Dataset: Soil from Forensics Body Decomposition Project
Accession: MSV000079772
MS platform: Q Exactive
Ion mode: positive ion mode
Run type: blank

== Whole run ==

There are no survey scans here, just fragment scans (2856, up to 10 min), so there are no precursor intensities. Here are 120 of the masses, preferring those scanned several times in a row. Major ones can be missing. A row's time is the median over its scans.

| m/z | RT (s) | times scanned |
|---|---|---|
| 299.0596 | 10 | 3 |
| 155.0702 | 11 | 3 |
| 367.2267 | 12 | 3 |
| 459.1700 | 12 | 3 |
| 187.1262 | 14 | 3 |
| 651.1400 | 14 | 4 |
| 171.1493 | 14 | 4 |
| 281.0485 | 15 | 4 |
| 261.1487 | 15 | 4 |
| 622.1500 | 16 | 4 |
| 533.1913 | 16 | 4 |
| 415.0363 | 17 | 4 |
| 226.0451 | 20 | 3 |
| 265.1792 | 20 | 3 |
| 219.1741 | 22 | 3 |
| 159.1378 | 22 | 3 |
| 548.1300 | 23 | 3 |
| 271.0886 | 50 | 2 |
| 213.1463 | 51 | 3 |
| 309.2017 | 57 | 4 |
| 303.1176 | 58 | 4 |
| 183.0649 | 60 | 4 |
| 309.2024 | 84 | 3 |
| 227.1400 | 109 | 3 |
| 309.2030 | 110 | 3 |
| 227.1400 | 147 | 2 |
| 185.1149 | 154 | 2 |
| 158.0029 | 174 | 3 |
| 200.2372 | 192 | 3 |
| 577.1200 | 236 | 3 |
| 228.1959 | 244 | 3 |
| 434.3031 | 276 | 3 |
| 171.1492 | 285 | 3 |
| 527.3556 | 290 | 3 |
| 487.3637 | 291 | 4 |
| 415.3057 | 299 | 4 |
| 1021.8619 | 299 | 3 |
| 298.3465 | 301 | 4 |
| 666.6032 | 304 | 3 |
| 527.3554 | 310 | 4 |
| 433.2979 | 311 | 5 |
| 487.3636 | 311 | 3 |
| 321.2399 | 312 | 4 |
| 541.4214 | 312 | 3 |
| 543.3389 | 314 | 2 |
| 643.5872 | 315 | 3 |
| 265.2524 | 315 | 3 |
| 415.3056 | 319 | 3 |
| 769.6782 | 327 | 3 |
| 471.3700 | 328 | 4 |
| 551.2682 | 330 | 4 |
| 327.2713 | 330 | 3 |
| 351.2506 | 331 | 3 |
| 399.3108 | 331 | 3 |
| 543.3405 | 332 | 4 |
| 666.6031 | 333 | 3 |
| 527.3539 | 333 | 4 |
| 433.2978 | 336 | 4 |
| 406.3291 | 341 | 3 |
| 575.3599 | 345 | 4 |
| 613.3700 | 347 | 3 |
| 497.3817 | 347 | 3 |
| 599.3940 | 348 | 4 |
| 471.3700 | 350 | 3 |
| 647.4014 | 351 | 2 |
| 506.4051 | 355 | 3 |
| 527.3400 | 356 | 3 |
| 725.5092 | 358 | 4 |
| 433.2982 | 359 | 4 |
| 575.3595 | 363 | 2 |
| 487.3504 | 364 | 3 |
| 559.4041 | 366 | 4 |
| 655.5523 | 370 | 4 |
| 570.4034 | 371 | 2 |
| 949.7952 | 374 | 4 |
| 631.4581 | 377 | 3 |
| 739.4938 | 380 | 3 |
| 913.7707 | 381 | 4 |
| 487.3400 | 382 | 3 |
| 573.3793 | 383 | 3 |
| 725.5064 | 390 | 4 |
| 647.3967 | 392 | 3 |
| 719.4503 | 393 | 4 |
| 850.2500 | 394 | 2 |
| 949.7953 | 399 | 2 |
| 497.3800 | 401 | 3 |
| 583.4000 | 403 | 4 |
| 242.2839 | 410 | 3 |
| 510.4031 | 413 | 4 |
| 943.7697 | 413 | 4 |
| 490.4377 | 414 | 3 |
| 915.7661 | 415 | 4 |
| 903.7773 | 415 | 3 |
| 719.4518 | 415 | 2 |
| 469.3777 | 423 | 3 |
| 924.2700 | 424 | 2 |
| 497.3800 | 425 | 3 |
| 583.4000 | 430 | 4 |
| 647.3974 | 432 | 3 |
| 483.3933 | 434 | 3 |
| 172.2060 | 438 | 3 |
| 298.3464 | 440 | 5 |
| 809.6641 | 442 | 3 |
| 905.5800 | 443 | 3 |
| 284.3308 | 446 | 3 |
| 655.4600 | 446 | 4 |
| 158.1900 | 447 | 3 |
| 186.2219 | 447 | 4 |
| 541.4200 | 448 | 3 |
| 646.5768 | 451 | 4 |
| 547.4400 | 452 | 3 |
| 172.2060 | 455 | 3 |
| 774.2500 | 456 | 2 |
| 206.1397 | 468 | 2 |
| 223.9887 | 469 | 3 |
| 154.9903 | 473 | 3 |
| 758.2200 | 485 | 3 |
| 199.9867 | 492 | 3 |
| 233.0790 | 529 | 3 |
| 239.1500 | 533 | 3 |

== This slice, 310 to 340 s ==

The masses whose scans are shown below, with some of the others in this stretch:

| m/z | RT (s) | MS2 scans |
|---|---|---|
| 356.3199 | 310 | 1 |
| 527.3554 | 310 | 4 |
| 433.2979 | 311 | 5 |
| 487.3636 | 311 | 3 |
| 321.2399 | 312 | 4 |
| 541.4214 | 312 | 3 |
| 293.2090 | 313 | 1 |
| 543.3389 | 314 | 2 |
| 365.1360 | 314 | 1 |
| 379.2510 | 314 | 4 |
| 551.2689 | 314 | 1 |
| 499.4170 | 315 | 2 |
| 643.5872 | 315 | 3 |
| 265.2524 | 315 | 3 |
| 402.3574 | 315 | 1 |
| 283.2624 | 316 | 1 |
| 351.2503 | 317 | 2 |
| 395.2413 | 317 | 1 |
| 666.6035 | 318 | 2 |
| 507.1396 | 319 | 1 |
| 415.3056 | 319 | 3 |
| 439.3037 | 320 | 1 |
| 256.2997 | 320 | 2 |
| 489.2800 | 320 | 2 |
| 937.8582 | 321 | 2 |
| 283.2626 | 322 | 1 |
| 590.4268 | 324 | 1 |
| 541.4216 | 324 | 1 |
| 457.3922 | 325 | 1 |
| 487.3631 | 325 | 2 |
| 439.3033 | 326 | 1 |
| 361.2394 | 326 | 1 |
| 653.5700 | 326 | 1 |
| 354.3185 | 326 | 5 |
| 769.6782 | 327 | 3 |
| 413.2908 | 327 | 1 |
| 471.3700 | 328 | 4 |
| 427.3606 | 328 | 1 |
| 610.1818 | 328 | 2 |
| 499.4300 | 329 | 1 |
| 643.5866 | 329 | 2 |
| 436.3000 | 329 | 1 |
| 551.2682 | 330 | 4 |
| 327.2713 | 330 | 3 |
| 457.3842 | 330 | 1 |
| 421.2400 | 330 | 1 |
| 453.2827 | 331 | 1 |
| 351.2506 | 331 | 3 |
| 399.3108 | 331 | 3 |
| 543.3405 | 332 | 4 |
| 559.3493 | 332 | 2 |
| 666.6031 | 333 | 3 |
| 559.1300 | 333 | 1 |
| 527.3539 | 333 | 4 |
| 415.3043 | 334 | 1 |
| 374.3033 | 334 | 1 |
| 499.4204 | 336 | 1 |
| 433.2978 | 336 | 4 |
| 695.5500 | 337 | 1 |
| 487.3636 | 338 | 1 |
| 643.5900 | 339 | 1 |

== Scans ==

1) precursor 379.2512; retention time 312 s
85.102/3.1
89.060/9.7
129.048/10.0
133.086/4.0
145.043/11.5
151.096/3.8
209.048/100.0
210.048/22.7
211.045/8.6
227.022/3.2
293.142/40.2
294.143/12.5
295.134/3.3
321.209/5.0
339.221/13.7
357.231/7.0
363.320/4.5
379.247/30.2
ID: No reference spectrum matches. Candidate ion formulas, none certain: C19H39O5S+, score 0.20. Low-mass fragments fit 89.060 C4H9O2+.

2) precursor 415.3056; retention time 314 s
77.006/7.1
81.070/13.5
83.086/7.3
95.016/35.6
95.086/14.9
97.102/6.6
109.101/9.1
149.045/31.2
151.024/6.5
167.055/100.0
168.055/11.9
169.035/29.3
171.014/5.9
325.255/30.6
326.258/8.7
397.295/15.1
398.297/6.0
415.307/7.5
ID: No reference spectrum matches. No confident formula. Losses from the precursor: H2O to 397.295. Low-mass fragments fit 168.055 C10H6N3+, 109.101 C8H13+, 97.102 C7H13+, 95.086 C7H11+, 83.086 C6H11+, 81.070 C6H9+.

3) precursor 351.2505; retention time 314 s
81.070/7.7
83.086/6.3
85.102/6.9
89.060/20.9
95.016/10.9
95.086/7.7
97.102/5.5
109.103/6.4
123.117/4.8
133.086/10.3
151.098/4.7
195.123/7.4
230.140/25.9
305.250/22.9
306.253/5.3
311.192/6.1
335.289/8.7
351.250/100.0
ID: Tentative composition C19H36NaO4+. A better scan would help confirm this.

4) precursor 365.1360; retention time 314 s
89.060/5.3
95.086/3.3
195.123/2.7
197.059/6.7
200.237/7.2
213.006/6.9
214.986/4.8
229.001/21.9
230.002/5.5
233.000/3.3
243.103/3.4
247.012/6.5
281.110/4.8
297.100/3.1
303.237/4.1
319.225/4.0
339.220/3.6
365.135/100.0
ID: Tentative composition C20H22NaO5+. A better scan would help confirm this.

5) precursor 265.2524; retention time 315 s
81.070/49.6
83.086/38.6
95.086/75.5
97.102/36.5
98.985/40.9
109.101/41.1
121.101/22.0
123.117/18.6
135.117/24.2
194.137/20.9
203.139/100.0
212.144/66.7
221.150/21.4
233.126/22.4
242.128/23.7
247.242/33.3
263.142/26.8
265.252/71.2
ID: The ion is C18H33O+.
Peak assignments:
- m/z 81.070 C6H9+
- m/z 83.086 C6H11+
- m/z 95.086 C7H11+
- m/z 97.102 C7H13+
- m/z 109.101 C8H13+
- m/z 121.101 C9H13+
- m/z 123.117 C9H15+
- m/z 135.117 C10H15+
- m/z 247.242 C18H31+ loss of H2O
- m/z 265.252 C18H33O+ precursor

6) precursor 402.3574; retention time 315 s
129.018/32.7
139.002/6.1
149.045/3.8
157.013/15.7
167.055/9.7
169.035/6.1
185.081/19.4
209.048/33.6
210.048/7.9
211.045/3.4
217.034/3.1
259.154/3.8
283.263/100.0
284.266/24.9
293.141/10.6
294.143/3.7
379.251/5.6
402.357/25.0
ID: Tentative composition C23H48NO4+.

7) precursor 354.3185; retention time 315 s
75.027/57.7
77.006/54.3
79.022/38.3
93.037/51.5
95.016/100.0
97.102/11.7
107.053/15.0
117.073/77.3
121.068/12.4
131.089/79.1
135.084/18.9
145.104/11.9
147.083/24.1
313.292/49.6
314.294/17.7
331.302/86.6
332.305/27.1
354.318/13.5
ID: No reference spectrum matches. No confident formula. Low-mass fragments fit 97.102 C7H13+.

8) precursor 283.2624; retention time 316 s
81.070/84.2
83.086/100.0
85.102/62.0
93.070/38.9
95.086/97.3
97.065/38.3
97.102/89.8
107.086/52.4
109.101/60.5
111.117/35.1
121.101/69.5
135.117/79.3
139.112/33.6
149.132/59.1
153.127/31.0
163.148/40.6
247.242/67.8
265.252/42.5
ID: Level 3: C18H34O2 | [M+H]+ | FA 18:1 or isomer.
Peak assignments:
- m/z 81.070 C6H9+
- m/z 83.086 C6H11+
- m/z 85.102 C6H13+
- m/z 93.070 C7H9+
- m/z 95.086 C7H11+
- m/z 97.065 C6H9O+
- m/z 97.102 C7H13+
- m/z 107.086 C8H11+
- m/z 109.101 C8H13+
- m/z 111.117 C8H15+
- m/z 121.101 C9H13+
- m/z 135.117 C10H15+
- m/z 139.112 C9H15O+
- m/z 149.132 C11H17+
- m/z 247.242 C18H31+ loss of 2 H2O
- m/z 265.252 C18H33O+ loss of H2O

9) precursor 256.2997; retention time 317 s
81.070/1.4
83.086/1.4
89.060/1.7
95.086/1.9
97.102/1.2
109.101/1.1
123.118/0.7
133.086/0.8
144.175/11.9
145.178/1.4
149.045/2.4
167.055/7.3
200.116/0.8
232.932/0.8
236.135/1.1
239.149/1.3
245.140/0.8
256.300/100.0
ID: The ion is C17H38N+.

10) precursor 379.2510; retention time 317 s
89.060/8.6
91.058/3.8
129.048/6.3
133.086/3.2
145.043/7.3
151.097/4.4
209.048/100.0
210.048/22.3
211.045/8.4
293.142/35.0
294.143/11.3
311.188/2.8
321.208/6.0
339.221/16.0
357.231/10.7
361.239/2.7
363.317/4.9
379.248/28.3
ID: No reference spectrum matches. Candidate ion formulas, none certain: C19H39O5S+, score 0.78; C22H36ClN2O+, score 0.09. If right, neutral C19H38O5S, [M+H]+. If C19H39O5S+: fragment formulas: 339.221 C16H35O5S+, 321.208 C16H33O4S+, 293.142 C13H25O5S+, 209.048 C7H13O5S+, 151.097 C6H15O4+.

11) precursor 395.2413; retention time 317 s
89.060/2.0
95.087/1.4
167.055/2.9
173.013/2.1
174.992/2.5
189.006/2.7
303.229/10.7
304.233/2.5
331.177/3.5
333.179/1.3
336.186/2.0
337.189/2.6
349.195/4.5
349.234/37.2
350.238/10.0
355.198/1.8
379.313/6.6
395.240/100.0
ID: Tentative composition C20H36NaO6+.
Peak assignments:
- m/z 89.060 C4H9O2+
- m/z 167.055 C5H11O6+
- m/z 303.229 C18H32NaO2+ loss of C2H4O4
- m/z 349.234 C19H34NaO4+ loss of CH2O2
- m/z 395.240 C20H36NaO6+ precursor

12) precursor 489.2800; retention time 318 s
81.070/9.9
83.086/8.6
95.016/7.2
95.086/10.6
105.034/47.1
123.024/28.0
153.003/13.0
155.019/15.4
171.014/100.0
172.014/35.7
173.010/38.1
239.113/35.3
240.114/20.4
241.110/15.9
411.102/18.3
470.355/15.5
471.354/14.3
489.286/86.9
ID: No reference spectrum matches. No confident formula. Low-mass fragments fit 95.086 C7H11+, 83.086 C6H11+, 81.070 C6H9+.

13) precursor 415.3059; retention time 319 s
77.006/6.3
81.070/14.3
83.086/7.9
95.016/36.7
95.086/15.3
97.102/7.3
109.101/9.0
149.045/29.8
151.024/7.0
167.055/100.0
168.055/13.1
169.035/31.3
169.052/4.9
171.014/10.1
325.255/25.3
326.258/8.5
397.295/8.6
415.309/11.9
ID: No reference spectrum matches. No confident formula. Low-mass fragments fit 168.055 C10H6N3+, 109.101 C8H13+, 97.102 C7H13+, 95.086 C7H11+, 83.086 C6H11+, 81.070 C6H9+.

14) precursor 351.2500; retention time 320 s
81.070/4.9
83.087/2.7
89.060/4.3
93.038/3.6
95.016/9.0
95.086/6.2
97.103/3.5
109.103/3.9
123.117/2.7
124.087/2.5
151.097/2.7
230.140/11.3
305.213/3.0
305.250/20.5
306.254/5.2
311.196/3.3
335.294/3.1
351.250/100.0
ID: The ion is C19H36NaO4+. This ion alone may not settle the call.

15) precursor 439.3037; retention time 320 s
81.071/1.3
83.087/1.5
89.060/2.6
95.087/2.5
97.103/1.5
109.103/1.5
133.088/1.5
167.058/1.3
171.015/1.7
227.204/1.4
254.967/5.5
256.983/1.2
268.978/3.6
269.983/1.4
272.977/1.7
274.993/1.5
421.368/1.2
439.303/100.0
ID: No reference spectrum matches. No confident formula. Low-mass fragments fit 89.060 C4H9O2+.

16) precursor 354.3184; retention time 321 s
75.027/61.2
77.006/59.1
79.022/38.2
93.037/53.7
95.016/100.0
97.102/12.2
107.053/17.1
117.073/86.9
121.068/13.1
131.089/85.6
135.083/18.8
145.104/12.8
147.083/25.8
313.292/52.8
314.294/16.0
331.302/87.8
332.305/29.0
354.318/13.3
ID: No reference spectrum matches. No confident formula. Low-mass fragments fit 97.102 C7H13+.

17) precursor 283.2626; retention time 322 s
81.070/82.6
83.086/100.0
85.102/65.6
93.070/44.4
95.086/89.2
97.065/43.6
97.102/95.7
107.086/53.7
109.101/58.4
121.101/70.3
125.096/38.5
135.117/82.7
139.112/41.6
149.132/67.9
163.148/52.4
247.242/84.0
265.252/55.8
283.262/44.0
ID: The ion is C18H35O2+.
Peak assignments:
- m/z 81.070 C6H9+
- m/z 83.086 C6H11+
- m/z 85.102 C6H13+
- m/z 93.070 C7H9+
- m/z 95.086 C7H11+
- m/z 97.065 C6H9O+
- m/z 97.102 C7H13+
- m/z 107.086 C8H11+
- m/z 109.101 C8H13+
- m/z 121.101 C9H13+
- m/z 125.096 C8H13O+
- m/z 135.117 C10H15+
- m/z 139.112 C9H15O+
- m/z 149.132 C11H17+
- m/z 247.242 C18H31+ loss of 2 H2O
- m/z 265.252 C18H33O+ loss of H2O
- m/z 283.262 C18H35O2+ precursor

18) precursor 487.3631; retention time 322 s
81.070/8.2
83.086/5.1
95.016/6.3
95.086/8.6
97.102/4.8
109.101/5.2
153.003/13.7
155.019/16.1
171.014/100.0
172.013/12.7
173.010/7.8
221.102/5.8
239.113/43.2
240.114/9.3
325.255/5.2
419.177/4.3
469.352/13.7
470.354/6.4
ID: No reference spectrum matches. No confident formula. Losses from the precursor: H2O to 469.352. Low-mass fragments fit 109.101 C8H13+, 95.086 C7H11+, 83.086 C6H11+, 81.070 C6H9+.

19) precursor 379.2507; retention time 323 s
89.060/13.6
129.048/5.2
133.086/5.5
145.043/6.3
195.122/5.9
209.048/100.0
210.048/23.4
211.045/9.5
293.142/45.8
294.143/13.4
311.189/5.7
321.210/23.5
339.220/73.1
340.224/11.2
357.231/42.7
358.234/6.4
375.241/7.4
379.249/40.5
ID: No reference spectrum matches. Candidate ion formulas, none certain: C19H39O5S+, score 0.83. If right, neutral C19H38O5S, [M+H]+. If C19H39O5S+: peaks explained: 339.220 C16H35O5S+, 321.210 C16H33O4S+, 311.189 C14H31O5S+, 293.142 C13H25O5S+, 209.048 C7H13O5S+, 195.122 C8H19O5+.

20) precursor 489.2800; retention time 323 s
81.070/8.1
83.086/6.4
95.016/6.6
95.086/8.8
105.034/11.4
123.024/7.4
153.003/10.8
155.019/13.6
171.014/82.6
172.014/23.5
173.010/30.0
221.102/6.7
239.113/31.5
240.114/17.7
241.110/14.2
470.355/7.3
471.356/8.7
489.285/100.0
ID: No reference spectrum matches. No confident formula. Low-mass fragments fit 95.086 C7H11+, 83.086 C6H11+, 81.070 C6H9+.

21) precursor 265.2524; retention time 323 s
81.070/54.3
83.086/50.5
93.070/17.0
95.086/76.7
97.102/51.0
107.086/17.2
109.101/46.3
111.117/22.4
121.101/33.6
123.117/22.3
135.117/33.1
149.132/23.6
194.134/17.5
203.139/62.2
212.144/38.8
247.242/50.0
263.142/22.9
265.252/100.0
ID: The ion is C18H33O+. Class: Fatty Acyls.
Peak assignments:
- m/z 81.070 C6H9+
- m/z 83.086 C6H11+
- m/z 93.070 C7H9+
- m/z 95.086 C7H11+
- m/z 97.102 C7H13+
- m/z 107.086 C8H11+
- m/z 109.101 C8H13+
- m/z 111.117 C8H15+
- m/z 121.101 C9H13+
- m/z 123.117 C9H15+
- m/z 135.117 C10H15+
- m/z 149.132 C11H17+
- m/z 247.242 C18H31+ loss of H2O
- m/z 265.252 C18H33O+ precursor

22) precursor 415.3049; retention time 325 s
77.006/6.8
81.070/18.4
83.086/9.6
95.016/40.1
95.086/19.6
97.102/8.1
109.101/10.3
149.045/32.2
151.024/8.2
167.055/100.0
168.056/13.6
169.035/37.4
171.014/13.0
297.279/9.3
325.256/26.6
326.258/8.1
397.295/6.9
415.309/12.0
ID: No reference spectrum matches. No confident formula. Low-mass fragments fit 168.056 C10H6N3+, 109.101 C8H13+, 97.102 C7H13+, 95.086 C7H11+, 83.086 C6H11+, 81.070 C6H9+.

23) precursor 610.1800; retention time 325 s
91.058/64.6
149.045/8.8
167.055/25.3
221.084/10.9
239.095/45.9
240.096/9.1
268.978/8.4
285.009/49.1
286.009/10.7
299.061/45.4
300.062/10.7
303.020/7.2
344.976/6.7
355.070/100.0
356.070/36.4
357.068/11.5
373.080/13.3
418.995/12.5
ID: Reads as siloxane background ion.

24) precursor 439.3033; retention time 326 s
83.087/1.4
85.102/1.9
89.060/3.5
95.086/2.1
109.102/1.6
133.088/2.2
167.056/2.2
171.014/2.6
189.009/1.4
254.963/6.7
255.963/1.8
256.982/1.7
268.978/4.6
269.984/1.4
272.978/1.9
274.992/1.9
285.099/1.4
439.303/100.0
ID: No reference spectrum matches. No confident formula. Low-mass fragments fit 109.102 C8H13+, 95.086 C7H11+, 89.060 C4H9O2+, 85.102 C6H13+.

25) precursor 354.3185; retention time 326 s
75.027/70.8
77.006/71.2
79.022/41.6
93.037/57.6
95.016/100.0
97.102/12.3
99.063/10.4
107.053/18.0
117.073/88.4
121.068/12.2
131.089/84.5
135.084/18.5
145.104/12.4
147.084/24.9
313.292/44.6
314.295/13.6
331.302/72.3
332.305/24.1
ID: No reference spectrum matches. No confident formula. Low-mass fragments fit 97.102 C7H13+.

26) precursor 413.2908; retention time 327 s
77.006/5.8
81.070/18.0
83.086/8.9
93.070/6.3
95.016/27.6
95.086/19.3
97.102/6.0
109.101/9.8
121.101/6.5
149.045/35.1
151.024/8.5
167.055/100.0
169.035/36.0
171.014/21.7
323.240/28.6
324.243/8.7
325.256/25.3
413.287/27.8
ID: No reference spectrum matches. No confident formula. Low-mass fragments fit 121.101 C9H13+, 109.101 C8H13+, 97.102 C7H13+, 95.086 C7H11+, 93.070 C7H9+, 83.086 C6H11+, 81.070 C6H9+.

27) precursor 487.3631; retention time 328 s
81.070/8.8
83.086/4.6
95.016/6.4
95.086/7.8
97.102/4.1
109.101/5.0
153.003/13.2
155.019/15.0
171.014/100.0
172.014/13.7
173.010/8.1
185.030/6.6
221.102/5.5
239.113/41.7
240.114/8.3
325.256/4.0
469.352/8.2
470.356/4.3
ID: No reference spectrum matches. No confident formula. Low-mass fragments fit 95.086 C7H11+, 81.070 C6H9+.

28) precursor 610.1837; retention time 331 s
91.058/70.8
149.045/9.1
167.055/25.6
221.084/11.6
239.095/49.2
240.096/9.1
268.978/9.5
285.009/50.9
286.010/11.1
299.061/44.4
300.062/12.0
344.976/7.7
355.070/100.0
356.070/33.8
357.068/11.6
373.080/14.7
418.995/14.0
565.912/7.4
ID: Reads as siloxane background ion.

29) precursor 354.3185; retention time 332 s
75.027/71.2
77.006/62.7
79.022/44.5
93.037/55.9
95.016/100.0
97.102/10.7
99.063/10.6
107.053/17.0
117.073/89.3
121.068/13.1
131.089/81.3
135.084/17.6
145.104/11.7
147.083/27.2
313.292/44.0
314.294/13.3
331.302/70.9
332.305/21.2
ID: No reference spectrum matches. No confident formula. Low-mass fragments fit 97.102 C7H13+.

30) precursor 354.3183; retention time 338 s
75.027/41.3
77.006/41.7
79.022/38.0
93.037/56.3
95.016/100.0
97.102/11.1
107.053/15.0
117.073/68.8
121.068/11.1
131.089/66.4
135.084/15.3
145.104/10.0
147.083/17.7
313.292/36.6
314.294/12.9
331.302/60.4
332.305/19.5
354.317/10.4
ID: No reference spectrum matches. No confident formula. Low-mass fragments fit 97.102 C7H13+.

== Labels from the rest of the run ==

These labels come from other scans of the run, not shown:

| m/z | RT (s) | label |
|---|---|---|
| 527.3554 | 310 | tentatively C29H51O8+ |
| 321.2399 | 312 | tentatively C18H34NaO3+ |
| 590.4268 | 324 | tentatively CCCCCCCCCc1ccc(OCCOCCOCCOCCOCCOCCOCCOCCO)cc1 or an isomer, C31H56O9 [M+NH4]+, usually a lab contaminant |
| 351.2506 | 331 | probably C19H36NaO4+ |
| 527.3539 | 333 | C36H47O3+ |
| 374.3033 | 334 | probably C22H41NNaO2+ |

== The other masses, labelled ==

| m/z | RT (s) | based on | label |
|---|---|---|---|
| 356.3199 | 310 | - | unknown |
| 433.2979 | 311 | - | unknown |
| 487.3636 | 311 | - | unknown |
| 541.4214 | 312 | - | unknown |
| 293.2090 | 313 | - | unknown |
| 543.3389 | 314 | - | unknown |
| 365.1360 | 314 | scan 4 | tentatively C20H22NaO5+ |
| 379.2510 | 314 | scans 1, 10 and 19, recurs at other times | unknown (perhaps background, or a peak's tail) |
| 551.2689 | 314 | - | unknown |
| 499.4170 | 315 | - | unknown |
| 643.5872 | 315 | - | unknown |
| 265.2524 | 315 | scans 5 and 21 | C18H33O+ |
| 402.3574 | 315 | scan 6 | tentatively C23H48NO4+ |
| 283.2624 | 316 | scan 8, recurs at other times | tentatively FA 18:1 or an isomer, C18H34O2 [M+H]+ (perhaps background, or a peak's tail) |
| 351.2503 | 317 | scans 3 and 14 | tentatively C19H36NaO4+ |
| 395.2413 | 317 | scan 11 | tentatively C20H36NaO6+ |
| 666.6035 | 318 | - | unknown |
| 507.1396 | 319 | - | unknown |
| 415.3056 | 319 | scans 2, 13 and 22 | unknown |
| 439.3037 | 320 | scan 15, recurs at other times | unknown (perhaps background, or a peak's tail) |
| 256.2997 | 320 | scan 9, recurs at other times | probably C17H38N+ (perhaps background, or a peak's tail) |
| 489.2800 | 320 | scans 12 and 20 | unknown |
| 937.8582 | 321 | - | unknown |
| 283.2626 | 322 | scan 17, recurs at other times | C18H35O2+ (perhaps background, or a peak's tail) |
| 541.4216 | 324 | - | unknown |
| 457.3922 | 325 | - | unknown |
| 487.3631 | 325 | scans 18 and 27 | unknown |
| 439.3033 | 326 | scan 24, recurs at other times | unknown (perhaps background, or a peak's tail) |
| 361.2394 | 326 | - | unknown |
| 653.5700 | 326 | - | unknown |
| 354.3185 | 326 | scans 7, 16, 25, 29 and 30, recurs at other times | unknown (perhaps background, or a peak's tail) |
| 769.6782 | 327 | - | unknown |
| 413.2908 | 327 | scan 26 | unknown |
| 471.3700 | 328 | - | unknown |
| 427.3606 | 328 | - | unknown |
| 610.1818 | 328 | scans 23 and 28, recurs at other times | probably a siloxane background ion (perhaps background, or a peak's tail) |
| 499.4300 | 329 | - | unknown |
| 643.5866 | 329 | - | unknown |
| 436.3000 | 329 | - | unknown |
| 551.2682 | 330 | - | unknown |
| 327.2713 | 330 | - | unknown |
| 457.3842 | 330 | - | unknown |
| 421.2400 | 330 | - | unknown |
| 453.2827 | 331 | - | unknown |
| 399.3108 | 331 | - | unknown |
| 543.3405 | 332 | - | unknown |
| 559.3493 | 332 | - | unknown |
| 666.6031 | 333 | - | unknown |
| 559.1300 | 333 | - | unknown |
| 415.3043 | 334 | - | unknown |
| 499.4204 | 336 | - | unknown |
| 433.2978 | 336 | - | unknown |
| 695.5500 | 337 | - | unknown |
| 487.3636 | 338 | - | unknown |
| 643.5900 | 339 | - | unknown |